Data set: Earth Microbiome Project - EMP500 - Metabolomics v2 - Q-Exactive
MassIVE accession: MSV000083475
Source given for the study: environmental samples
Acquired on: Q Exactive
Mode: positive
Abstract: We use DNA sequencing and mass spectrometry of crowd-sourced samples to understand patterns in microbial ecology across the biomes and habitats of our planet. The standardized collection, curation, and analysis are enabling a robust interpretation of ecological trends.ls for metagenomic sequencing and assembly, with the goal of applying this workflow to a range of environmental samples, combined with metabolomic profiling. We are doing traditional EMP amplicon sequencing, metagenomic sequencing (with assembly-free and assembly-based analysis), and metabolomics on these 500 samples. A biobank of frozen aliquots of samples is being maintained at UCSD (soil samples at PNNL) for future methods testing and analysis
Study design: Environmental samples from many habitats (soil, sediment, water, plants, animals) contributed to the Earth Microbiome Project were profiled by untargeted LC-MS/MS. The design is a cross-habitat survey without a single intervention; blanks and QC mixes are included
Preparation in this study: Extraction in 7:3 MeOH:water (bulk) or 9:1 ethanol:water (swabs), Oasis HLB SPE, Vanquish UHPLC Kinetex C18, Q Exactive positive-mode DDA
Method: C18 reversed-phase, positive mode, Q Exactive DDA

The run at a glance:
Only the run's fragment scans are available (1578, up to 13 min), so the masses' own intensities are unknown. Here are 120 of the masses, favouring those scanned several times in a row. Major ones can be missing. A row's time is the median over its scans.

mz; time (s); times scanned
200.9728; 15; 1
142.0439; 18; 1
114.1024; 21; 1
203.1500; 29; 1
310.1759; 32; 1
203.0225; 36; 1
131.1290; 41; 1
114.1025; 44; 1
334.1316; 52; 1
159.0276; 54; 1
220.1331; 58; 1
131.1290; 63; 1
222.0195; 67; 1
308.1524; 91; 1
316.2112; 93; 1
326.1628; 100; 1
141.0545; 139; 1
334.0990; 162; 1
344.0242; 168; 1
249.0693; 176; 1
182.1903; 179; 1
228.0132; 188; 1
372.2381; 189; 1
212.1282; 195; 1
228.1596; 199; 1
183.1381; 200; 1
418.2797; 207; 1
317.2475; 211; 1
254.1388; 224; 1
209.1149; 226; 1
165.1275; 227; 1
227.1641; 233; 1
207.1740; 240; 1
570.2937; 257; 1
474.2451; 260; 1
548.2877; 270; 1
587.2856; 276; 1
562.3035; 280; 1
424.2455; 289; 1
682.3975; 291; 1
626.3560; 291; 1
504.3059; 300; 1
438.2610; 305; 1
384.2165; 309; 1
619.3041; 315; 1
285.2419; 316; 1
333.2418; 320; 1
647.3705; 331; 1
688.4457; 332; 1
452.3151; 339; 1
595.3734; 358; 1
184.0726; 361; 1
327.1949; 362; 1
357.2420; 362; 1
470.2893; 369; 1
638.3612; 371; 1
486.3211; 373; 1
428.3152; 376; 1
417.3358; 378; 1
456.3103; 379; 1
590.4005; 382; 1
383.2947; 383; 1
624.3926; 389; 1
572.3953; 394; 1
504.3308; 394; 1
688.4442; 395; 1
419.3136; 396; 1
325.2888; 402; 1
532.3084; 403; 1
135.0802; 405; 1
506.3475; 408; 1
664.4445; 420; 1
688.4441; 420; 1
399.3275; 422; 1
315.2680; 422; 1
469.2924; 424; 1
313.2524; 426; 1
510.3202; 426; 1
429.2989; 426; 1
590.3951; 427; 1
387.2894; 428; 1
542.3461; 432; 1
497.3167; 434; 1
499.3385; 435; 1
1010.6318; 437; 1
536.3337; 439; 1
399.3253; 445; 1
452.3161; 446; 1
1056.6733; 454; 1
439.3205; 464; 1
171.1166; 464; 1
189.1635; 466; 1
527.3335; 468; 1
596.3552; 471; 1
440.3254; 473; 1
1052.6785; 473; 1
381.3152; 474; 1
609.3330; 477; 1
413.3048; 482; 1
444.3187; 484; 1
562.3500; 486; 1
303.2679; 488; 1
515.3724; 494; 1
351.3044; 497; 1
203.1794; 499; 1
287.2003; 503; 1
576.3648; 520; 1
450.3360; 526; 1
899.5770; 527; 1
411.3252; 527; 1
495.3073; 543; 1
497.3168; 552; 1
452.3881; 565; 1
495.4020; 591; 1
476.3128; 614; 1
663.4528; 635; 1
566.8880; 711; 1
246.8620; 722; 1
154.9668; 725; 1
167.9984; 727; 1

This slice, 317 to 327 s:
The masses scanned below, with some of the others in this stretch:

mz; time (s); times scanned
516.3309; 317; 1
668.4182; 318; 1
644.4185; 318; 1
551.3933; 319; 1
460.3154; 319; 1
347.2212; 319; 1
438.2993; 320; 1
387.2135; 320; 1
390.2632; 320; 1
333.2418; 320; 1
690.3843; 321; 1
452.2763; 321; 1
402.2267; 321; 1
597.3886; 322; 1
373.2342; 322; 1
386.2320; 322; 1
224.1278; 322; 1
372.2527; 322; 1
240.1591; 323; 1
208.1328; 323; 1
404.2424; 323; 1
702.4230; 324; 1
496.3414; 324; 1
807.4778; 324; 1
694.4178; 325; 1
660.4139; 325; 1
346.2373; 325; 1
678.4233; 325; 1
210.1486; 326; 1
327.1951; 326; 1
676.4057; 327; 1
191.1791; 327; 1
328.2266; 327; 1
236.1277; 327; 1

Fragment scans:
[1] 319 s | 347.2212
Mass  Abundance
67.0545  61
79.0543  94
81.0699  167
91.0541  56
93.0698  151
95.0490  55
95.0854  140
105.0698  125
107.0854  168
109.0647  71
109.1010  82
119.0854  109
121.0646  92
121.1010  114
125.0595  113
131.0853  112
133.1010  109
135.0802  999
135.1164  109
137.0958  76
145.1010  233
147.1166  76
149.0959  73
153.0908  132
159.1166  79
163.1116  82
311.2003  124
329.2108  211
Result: Ion formula C21H31O4+; adduct and structure open. Estimated probability 1.00.
Assigned peaks: 329.2108: C21H29O3+ loss of H2O; 311.2003: C21H27O2+ loss of 2 H2O; 163.1116: C11H15O+ loss of C10H16O3; 159.1166: C12H15+ loss of C9H16O4; 153.0908: C9H13O2+ loss of C12H18O2; 149.0959: C10H13O+ loss of C11H18O3; 147.1166: C11H15+; 145.1010: C11H13+; 137.0958: C9H13O+; 135.0802: C9H11O+; 131.0853: C10H11+; 125.0595: C7H9O2+; 121.0646: C8H9O+; 119.0854: C9H11+; 109.1010: C8H13+; 109.0647: C7H9O+; 107.0854: C8H11+; 105.0698: C8H9+; 95.0854: C7H11+; 95.0490: C6H7O+; 93.0698: C7H9+; 91.0541: C7H7+; 81.0699: C6H9+; 79.0543: C6H7+; 67.0545: C5H7+

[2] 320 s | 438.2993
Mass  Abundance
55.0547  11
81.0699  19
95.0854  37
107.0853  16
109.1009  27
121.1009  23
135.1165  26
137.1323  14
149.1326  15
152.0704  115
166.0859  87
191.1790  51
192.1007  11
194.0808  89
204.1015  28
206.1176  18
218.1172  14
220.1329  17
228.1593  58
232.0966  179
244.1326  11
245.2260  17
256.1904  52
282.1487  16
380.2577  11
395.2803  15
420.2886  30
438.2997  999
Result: Ion formula C28H40NO3+; adduct and structure open. Estimated probability 0.99.
Assigned peaks: 438.2997: C28H40NO3+ (precursor); 420.2886: C28H38NO2+ loss of H2O; 380.2577: C25H34NO2+ loss of C3H6O; 282.1487: C18H20NO2+ loss of C10H20O; 256.1904: C14H26NO3+ loss of C14H14; 245.2260: C18H29+ loss of C10H11NO3; 244.1326: C15H18NO2+ loss of C13H22O; 232.0966: C13H14NO3+; 228.1593: C12H22NO3+; 220.1329: C13H18NO2+; 218.1172: C13H16NO2+; 206.1176: C12H16NO2+; 204.1015: C12H14NO2+; 194.0808: C10H12NO3+; 191.1790: C14H23+; 166.0859: C9H12NO2+; 152.0704: C8H10NO2+; 149.1326: C11H17+; 137.1323: C10H17+; 109.1009: C8H13+; 107.0853: C8H11+; 95.0854: C7H11+; 81.0699: C6H9+; 55.0547: C4H7+

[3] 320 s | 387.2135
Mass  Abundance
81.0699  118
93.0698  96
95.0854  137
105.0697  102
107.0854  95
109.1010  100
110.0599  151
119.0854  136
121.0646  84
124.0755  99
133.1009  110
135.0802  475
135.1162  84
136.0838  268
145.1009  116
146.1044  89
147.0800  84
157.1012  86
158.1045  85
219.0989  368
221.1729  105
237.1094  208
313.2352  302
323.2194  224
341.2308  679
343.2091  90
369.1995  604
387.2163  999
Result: Small ions: 157.1012 C12H13+, 145.1009 C11H13+, 135.0802 C9H11O+, 124.0755 C7H10NO+, 121.0646 C8H9O+, 119.0854 C9H11+, 110.0599 C6H8NO+, 109.1010 C8H13+, 107.0854 C8H11+, 105.0697 C8H9+, 95.0854 C7H11+, 93.0698 C7H9+, 81.0699 C6H9+. Formula: undetermined. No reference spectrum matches.

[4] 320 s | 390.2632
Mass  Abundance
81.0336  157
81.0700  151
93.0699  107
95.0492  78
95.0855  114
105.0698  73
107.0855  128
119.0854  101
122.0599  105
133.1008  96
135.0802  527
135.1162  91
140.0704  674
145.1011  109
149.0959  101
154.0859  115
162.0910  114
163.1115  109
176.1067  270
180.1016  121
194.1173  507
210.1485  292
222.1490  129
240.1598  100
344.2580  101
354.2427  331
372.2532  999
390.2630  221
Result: Ion C23H36NO4+, likely [M+H]+ of C23H35NO4; structure open. Estimated probability 0.83.
Assigned peaks: 390.2630: C23H36NO4+ (precursor); 372.2532: C23H34NO3+ loss of H2O; 354.2427: C23H32NO2+ loss of 2 H2O; 344.2580: C22H34NO2+ loss of CH2O2; 240.1598: C13H22NO3+ loss of C10H14O; 222.1490: C13H20NO2+ loss of C10H16O2; 210.1485: C12H20NO2+ loss of C11H16O2; 194.1173: C11H16NO2+ loss of C12H20O2; 180.1016: C10H14NO2+; 176.1067: C11H14NO+; 163.1115: C11H15O+; 162.0910: C10H12NO+; 154.0859: C8H12NO2+; 149.0959: C10H13O+; 145.1011: C11H13+; 140.0704: C7H10NO2+; 135.0802: C9H11O+; 122.0599: C7H8NO+; 119.0854: C9H11+; 107.0855: C8H11+; 105.0698: C8H9+; 95.0855: C7H11+; 95.0492: C6H7O+; 93.0699: C7H9+; 81.0700: C6H9+; 81.0336: C5H5O+

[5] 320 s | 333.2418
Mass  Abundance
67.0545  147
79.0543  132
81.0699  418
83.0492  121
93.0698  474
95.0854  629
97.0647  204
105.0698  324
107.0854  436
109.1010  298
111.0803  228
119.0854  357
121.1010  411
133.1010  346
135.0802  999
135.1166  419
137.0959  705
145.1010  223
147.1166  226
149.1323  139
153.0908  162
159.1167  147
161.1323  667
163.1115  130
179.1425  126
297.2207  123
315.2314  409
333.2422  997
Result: Ion formula C21H33O3+; adduct and structure open. Estimated probability 1.00.
Assigned peaks: 333.2422: C21H33O3+ (precursor); 315.2314: C21H31O2+ loss of H2O; 297.2207: C21H29O+ loss of 2 H2O; 179.1425: C12H19O+ loss of C9H14O2; 163.1115: C11H15O+ loss of C10H18O2; 161.1323: C12H17+ loss of C9H16O3; 159.1167: C12H15+ loss of C9H18O3; 153.0908: C9H13O2+ loss of C12H20O; 149.1323: C11H17+ loss of C10H16O3; 147.1166: C11H15+ loss of C10H18O3; 145.1010: C11H13+ loss of C10H20O3; 137.0959: C9H13O+ loss of C12H20O2; 135.0802: C9H11O+ loss of C12H22O2; 119.0854: C9H11+; 111.0803: C7H11O+; 109.1010: C8H13+; 107.0854: C8H11+; 105.0698: C8H9+; 97.0647: C6H9O+; 95.0854: C7H11+; 93.0698: C7H9+; 83.0492: C5H7O+; 81.0699: C6H9+; 79.0543: C6H7+; 67.0545: C5H7+

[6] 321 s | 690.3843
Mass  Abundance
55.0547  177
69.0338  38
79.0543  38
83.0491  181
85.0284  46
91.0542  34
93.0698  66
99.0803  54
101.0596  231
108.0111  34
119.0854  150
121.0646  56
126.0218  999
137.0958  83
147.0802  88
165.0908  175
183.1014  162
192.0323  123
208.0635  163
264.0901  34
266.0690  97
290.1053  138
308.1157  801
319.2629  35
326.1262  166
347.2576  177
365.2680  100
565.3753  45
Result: Small ions: 137.0958 C9H13O+, 121.0646 C8H9O+, 119.0854 C9H11+, 101.0596 C5H9O2+, 99.0803 C6H11O+, 93.0698 C7H9+, 83.0491 C5H7O+, 55.0547 C4H7+. Formula: undetermined. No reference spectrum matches.

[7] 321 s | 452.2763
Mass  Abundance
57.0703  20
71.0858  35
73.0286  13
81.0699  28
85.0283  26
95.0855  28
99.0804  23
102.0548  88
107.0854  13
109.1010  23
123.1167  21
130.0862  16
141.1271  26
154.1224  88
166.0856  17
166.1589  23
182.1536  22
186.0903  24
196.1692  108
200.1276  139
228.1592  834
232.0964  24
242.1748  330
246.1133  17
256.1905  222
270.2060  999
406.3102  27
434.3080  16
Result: Small ions: 154.1224 C9H16NO+, 102.0548 C4H8NO2+. Candidate ion formulas, none certain: C21H43NO7P+ 0.42. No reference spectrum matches.

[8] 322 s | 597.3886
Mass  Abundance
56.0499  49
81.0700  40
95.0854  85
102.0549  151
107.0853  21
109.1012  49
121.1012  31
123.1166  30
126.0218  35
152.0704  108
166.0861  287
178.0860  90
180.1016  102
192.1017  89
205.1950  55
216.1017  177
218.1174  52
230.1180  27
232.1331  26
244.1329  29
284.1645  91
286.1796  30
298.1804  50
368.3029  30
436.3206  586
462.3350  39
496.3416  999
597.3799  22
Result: Ion C35H53N2O6+, likely [M+H]+ of C35H52N2O6; structure open. Estimated probability 0.76.
Assigned peaks: 496.3416: C31H46NO4+ loss of C4H7NO2; 436.3206: C29H42NO2+ loss of C6H11NO4; 298.1804: C19H24NO2+; 284.1645: C18H22NO2+; 218.1174: C13H16NO2+; 216.1017: C13H14NO2+; 205.1950: C15H25+; 192.1017: C11H14NO2+; 180.1016: C10H14NO2+; 178.0860: C10H12NO2+; 166.0861: C9H12NO2+; 152.0704: C8H10NO2+; 109.1012: C8H13+; 102.0549: C4H8NO2+; 95.0854: C7H11+; 56.0499: C3H6N+

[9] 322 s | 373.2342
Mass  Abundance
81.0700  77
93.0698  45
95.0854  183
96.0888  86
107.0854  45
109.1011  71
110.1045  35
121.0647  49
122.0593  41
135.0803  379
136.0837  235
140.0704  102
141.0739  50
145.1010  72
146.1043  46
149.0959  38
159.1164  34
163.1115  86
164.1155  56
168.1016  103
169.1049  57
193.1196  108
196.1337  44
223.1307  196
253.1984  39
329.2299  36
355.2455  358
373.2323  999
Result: Small ions: 163.1115 C11H15O+, 159.1164 C12H15+, 149.0959 C10H13O+, 145.1010 C11H13+, 140.0704 C7H10NO2+, 135.0803 C9H11O+, 121.0647 C8H9O+, 109.1011 C8H13+, 107.0854 C8H11+, 95.0854 C7H11+, 93.0698 C7H9+, 81.0700 C6H9+. Formula: undetermined. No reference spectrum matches.

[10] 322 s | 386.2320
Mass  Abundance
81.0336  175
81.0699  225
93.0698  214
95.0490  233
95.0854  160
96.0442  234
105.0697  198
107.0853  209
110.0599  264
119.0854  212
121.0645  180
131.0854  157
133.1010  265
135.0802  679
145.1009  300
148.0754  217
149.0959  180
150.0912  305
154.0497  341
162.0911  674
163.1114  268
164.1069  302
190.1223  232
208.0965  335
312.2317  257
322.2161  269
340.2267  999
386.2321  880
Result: Ion formula C23H32NO4+; adduct and structure open. Estimated probability 1.00.
Assigned peaks: 386.2321: C23H32NO4+ (precursor); 340.2267: C22H30NO2+ loss of CH2O2; 322.2161: C22H28NO+ loss of CH2O2 + H2O; 312.2317: C21H30NO+ loss of C2H2O3; 208.0965: C11H14NO3+ loss of C12H18O; 190.1223: C12H16NO+ loss of C11H16O3; 164.1069: C10H14NO+; 163.1114: C11H15O+; 162.0911: C10H12NO+; 154.0497: C7H8NO3+; 150.0912: C9H12NO+; 149.0959: C10H13O+; 148.0754: C9H10NO+; 145.1009: C11H13+; 135.0802: C9H11O+; 131.0854: C10H11+; 121.0645: C8H9O+; 119.0854: C9H11+; 110.0599: C6H8NO+; 107.0853: C8H11+; 105.0697: C8H9+; 96.0442: C5H6NO+; 95.0854: C7H11+; 95.0490: C6H7O+; 93.0698: C7H9+; 81.0699: C6H9+; 81.0336: C5H5O+

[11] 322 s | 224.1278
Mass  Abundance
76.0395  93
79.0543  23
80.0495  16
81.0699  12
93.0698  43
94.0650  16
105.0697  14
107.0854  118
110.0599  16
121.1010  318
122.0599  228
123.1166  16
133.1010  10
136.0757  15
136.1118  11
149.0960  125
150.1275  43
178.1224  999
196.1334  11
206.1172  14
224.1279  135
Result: Ion formula C12H18NO3+; adduct and structure open. Estimated probability 1.00.
Assigned peaks: 224.1279: C12H18NO3+ (precursor); 178.1224: C11H16NO+ loss of CH2O2; 150.1275: C10H16N+ loss of C2H2O3; 149.0960: C10H13O+ loss of C2H5NO2; 122.0599: C7H8NO+ loss of C5H10O2; 107.0854: C8H11+ loss of C4H7NO3; 93.0698: C7H9+ loss of C5H9NO3; 76.0395: C2H6NO2+ loss of C10H12O

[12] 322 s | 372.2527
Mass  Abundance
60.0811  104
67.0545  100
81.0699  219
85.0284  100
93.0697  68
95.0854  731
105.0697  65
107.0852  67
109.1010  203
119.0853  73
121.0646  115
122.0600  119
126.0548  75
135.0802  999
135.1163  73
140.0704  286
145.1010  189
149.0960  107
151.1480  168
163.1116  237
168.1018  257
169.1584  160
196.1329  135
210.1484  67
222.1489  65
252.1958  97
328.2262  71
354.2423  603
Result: Comes out with scan 4, and together they fit one molecule, C23H35NO4, as [M+H]+ there and [M+H-H2O]+ here. The ion is then C23H34NO3+.
Assigned peaks: 354.2423: C23H32NO2+ loss of H2O; 328.2262: C21H30NO2+ loss of C2H4O; 252.1958: C15H26NO2+ loss of C8H8O; 222.1489: C13H20NO2+ loss of C10H14O; 210.1484: C12H20NO2+ loss of C11H14O; 196.1329: C11H18NO2+ loss of C12H16O; 169.1584: C11H21O+; 168.1018: C9H14NO2+; 163.1116: C11H15O+; 151.1480: C11H19+; 149.0960: C10H13O+; 145.1010: C11H13+; 140.0704: C7H10NO2+; 135.0802: C9H11O+; 126.0548: C6H8NO2+; 122.0600: C7H8NO+; 121.0646: C8H9O+; 119.0853: C9H11+; 109.1010: C8H13+; 107.0852: C8H11+; 105.0697: C8H9+; 95.0854: C7H11+; 93.0697: C7H9+; 85.0284: C4H5O2+; 81.0699: C6H9+; 67.0545: C5H7+; 60.0811: C3H10N+

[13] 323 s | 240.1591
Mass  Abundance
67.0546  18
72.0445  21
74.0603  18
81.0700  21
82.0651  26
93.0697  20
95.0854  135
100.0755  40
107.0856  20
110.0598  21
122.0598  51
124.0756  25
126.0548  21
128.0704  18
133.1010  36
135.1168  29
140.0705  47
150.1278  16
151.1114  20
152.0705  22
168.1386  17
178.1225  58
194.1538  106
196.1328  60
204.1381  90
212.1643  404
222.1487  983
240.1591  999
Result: Ion C13H22NO3+, likely [M+H]+ of C13H21NO3; structure open. Estimated probability 0.74.
Assigned peaks: 240.1591: C13H22NO3+ (precursor); 222.1487: C13H20NO2+ loss of H2O; 212.1643: C12H22NO2+ loss of CO; 204.1381: C13H18NO+ loss of 2 H2O; 196.1328: C11H18NO2+ loss of C2H4O; 194.1538: C12H20NO+ loss of CH2O2; 178.1225: C11H16NO+ loss of C2H6O2; 140.0705: C7H10NO2+ loss of C6H12O; 122.0598: C7H8NO+ loss of C6H14O2; 100.0755: C5H10NO+ loss of C8H12O2; 95.0854: C7H11+ loss of C6H11NO3

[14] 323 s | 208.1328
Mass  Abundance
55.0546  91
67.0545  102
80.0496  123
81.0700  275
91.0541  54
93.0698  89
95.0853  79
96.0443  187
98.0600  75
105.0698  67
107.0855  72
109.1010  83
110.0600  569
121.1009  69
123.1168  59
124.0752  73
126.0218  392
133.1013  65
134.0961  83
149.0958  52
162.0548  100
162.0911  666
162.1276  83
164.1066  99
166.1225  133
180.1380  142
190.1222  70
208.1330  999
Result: Ion formula C12H18NO2+; adduct and structure open. Estimated probability 0.99.
Assigned peaks: 208.1330: C12H18NO2+ (precursor); 190.1222: C12H16NO+ loss of H2O; 180.1380: C11H18NO+ loss of CO; 166.1225: C10H16NO+ loss of C2H2O; 164.1066: C10H14NO+ loss of C2H4O; 162.1276: C11H16N+ loss of CH2O2; 162.0911: C10H12NO+ loss of C2H6O; 149.0958: C10H13O+ loss of C2H5NO; 134.0961: C9H12N+ loss of C3H6O2; 124.0752: C7H10NO+ loss of C5H8O; 110.0600: C6H8NO+ loss of C6H10O; 109.1010: C8H13+ loss of C4H5NO2; 107.0855: C8H11+ loss of C4H7NO2; 105.0698: C8H9+ loss of C4H9NO2; 98.0600: C5H8NO+ loss of C7H10O; 96.0443: C5H6NO+ loss of C7H12O; 95.0853: C7H11+ loss of C5H7NO2; 93.0698: C7H9+ loss of C5H9NO2; 91.0541: C7H7+ loss of C5H11NO2; 81.0700: C6H9+ loss of C6H9NO2; 80.0496: C5H6N+ loss of C7H12O2; 67.0545: C5H7+ loss of C7H11NO2; 55.0546: C4H7+ loss of C8H11NO2

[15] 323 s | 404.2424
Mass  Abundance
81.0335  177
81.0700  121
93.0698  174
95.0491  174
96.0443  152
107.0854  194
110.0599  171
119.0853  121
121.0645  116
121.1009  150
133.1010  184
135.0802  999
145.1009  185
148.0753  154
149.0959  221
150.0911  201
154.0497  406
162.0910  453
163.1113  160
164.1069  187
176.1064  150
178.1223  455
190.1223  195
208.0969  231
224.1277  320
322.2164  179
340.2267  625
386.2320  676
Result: Ion C23H34NO5+, likely [M+H]+ of C23H33NO5; structure open. Estimated probability 0.95.
Assigned peaks: 386.2320: C23H32NO4+ loss of H2O; 340.2267: C22H30NO2+ loss of CH2O2 + H2O; 322.2164: C22H28NO+; 224.1277: C12H18NO3+ loss of C11H16O2; 208.0969: C11H14NO3+ loss of C12H20O2; 190.1223: C12H16NO+; 178.1223: C11H16NO+; 176.1064: C11H14NO+; 164.1069: C10H14NO+; 163.1113: C11H15O+; 162.0910: C10H12NO+; 154.0497: C7H8NO3+; 150.0911: C9H12NO+; 149.0959: C10H13O+; 148.0753: C9H10NO+; 145.1009: C11H13+; 135.0802: C9H11O+; 121.0645: C8H9O+; 119.0853: C9H11+; 110.0599: C6H8NO+; 107.0854: C8H11+; 96.0443: C5H6NO+; 95.0491: C6H7O+; 93.0698: C7H9+; 81.0700: C6H9+; 81.0335: C5H5O+

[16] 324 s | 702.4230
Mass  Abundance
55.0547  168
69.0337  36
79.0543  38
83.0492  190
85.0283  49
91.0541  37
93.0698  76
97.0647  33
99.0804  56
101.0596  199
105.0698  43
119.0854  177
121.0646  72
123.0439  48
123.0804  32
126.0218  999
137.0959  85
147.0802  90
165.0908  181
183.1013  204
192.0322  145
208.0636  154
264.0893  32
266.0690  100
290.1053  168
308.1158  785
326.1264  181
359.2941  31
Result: Small ions: 137.0959 C9H13O+, 121.0646 C8H9O+, 119.0854 C9H11+, 101.0596 C5H9O2+, 99.0804 C6H11O+, 93.0698 C7H9+, 83.0492 C5H7O+, 55.0547 C4H7+. Formula: undetermined. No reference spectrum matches.

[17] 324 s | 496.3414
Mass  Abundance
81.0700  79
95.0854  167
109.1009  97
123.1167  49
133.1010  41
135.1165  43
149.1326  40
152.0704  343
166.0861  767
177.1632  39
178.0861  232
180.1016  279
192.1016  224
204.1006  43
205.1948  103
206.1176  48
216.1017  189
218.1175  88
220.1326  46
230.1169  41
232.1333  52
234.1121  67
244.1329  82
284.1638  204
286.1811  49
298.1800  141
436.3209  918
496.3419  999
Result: Ion formula C31H46NO4+; adduct and structure open. Estimated probability 0.99.
Assigned peaks: 496.3419: C31H46NO4+ (precursor); 436.3209: C29H42NO2+ loss of C2H4O2; 298.1800: C19H24NO2+ loss of C12H22O2; 284.1638: C18H22NO2+; 244.1329: C15H18NO2+; 234.1121: C13H16NO3+; 232.1333: C14H18NO2+; 230.1169: C14H16NO2+; 220.1326: C13H18NO2+; 218.1175: C13H16NO2+; 216.1017: C13H14NO2+; 206.1176: C12H16NO2+; 205.1948: C15H25+; 192.1016: C11H14NO2+; 180.1016: C10H14NO2+; 178.0861: C10H12NO2+; 177.1632: C13H21+; 166.0861: C9H12NO2+; 152.0704: C8H10NO2+; 149.1326: C11H17+; 109.1009: C8H13+; 95.0854: C7H11+; 81.0700: C6H9+

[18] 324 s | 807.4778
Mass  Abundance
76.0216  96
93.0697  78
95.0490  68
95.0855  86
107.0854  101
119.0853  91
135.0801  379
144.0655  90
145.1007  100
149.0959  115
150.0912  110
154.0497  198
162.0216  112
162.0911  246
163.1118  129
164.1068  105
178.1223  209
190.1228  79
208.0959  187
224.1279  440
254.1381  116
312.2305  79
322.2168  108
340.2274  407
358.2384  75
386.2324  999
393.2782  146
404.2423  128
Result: Elutes with scan 15, and the two masses fit one molecule, C23H33NO5, as [M+H]+ there and [2M+H]+ here. From this scan alone: Small ions: 164.1068 C10H14NO+, 163.1118 C11H15O+, 154.0497 C7H8NO3+, 150.0912 C9H12NO+, 149.0959 C10H13O+, 145.1007 C11H13+, 144.0655 C6H10NO3+, 135.0801 C9H11O+, 119.0853 C9H11+, 107.0854 C8H11+, 95.0855 C7H11+, 95.0490 C6H7O+, 93.0697 C7H9+. Formula: undetermined. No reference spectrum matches.

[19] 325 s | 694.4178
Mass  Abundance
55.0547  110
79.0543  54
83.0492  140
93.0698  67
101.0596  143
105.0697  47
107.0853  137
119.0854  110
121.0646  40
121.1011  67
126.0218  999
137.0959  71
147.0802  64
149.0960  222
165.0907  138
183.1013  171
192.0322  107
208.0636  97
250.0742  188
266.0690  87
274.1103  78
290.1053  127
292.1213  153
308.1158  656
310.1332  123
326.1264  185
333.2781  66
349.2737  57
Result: Small ions: 149.0960 C10H13O+, 137.0959 C9H13O+, 119.0854 C9H11+, 107.0853 C8H11+, 101.0596 C5H9O2+, 93.0698 C7H9+, 83.0492 C5H7O+, 79.0543 C6H7+, 55.0547 C4H7+. Formula: undetermined. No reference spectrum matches.

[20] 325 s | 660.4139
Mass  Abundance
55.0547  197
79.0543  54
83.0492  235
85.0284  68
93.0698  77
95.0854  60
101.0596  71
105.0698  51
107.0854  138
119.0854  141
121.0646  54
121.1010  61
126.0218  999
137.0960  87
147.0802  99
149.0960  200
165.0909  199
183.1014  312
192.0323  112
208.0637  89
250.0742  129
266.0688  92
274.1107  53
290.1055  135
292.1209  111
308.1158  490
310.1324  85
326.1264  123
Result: Small ions: 149.0960 C10H13O+, 137.0960 C9H13O+, 121.0646 C8H9O+, 119.0854 C9H11+, 107.0854 C8H11+, 105.0698 C8H9+, 101.0596 C5H9O2+, 95.0854 C7H11+, 93.0698 C7H9+, 85.0284 C4H5O2+, 83.0492 C5H7O+, 79.0543 C6H7+, 55.0547 C4H7+. Candidate ion formulas, none certain: C34H62NO9S+ 0.08. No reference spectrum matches.

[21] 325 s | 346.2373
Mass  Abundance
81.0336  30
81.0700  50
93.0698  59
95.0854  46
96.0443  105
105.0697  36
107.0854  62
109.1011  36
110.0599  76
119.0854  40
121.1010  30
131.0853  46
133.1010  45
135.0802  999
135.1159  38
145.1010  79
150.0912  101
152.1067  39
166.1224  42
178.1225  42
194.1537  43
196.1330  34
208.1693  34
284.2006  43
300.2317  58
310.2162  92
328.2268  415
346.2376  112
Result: Ion C21H32NO3+, likely [M+H]+ of C21H31NO3; structure open. Estimated probability 0.77.
Assigned peaks: 346.2376: C21H32NO3+ (precursor); 328.2268: C21H30NO2+ loss of H2O; 310.2162: C21H28NO+ loss of 2 H2O; 300.2317: C20H30NO+ loss of CH2O2; 284.2006: C19H26NO+ loss of C2H6O2; 194.1537: C12H20NO+ loss of C9H12O2; 178.1225: C11H16NO+ loss of C10H16O2; 166.1224: C10H16NO+ loss of C11H16O2; 150.0912: C9H12NO+ loss of C12H20O2; 145.1010: C11H13+; 135.0802: C9H11O+; 131.0853: C10H11+; 119.0854: C9H11+; 110.0599: C6H8NO+; 107.0854: C8H11+; 96.0443: C5H6NO+; 95.0854: C7H11+; 93.0698: C7H9+; 81.0700: C6H9+

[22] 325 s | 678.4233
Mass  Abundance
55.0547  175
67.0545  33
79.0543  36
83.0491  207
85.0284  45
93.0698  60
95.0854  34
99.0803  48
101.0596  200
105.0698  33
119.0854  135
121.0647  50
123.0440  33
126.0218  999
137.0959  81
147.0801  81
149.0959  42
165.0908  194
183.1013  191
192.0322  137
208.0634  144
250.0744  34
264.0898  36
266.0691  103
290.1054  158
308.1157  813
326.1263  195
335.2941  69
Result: Best ion formula, uncertain: C34H64NO10S+. Estimated probability 0.65.
Assigned peaks: 335.2941: C22H39O2+; 326.1263: C12H24NO7S+; 308.1157: C12H22NO6S+; 290.1054: C12H20NO5S+; 266.0691: C9H16NO6S+; 208.0634: C7H14NO4S+; 192.0322: C6H10NO4S+; 183.1013: C10H15O3+; 165.0908: C10H13O2+; 149.0959: C10H13O+; 147.0801: C10H11O+; 137.0959: C9H13O+; 126.0218: C2H8NO3S+; 121.0647: C8H9O+; 119.0854: C9H11+; 101.0596: C5H9O2+; 99.0803: C6H11O+; 93.0698: C7H9+; 85.0284: C4H5O2+; 83.0491: C5H7O+; 55.0547: C4H7+

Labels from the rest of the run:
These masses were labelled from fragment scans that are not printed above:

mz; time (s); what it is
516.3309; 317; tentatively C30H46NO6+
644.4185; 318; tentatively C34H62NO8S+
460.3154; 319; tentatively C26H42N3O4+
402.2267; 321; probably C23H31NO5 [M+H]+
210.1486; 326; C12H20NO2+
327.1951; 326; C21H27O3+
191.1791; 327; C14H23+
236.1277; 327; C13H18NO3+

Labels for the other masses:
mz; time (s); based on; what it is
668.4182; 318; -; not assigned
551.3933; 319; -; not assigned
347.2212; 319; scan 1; C21H31O4+
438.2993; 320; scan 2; C28H40NO3+
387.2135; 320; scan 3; not assigned
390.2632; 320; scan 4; probably C23H35NO4 [M+H]+
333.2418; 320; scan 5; C21H33O3+
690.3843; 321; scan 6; not assigned
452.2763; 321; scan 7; not assigned
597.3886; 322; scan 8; probably C35H52N2O6 [M+H]+
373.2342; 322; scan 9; not assigned
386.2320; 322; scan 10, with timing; probably [M+H-H2O]+ of the molecule that gives 404.2424 (C23H33NO5)
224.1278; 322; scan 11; C12H18NO3+
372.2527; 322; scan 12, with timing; probably [M+H-H2O]+ of the molecule that gives 390.2632 (C23H35NO4)
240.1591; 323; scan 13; probably C13H21NO3 [M+H]+
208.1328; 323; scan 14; C12H18NO2+
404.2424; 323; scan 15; probably C23H33NO5 [M+H]+
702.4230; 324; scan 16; not assigned
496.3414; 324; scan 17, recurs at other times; C31H46NO4+ (perhaps background, or a peak's tail)
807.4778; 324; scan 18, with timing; probably [2M+H]+ of the molecule that gives 404.2424 (C23H33NO5)
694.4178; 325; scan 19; not assigned
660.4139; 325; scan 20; not assigned
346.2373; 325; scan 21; probably C21H31NO3 [M+H]+
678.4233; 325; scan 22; tentatively C34H64NO10S+
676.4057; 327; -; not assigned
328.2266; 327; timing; probably [M+H-H2O]+ of the molecule that gives 346.2373 (C21H31NO3)

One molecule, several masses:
- At 320 s, 2 masses probably come from one molecule, C23H35NO4: 390.2632 [M+H]+ and 372.2527 [M+H-H2O]+.
- At 323 s, 3 masses probably come from one molecule, C23H33NO5: 404.2424 [M+H]+, 386.2320 [M+H-H2O]+ and 807.4778 [2M+H]+.
- At 325 s, 2 masses probably come from one molecule, C21H31NO3: 346.2373 [M+H]+ and 328.2266 [M+H-H2O]+.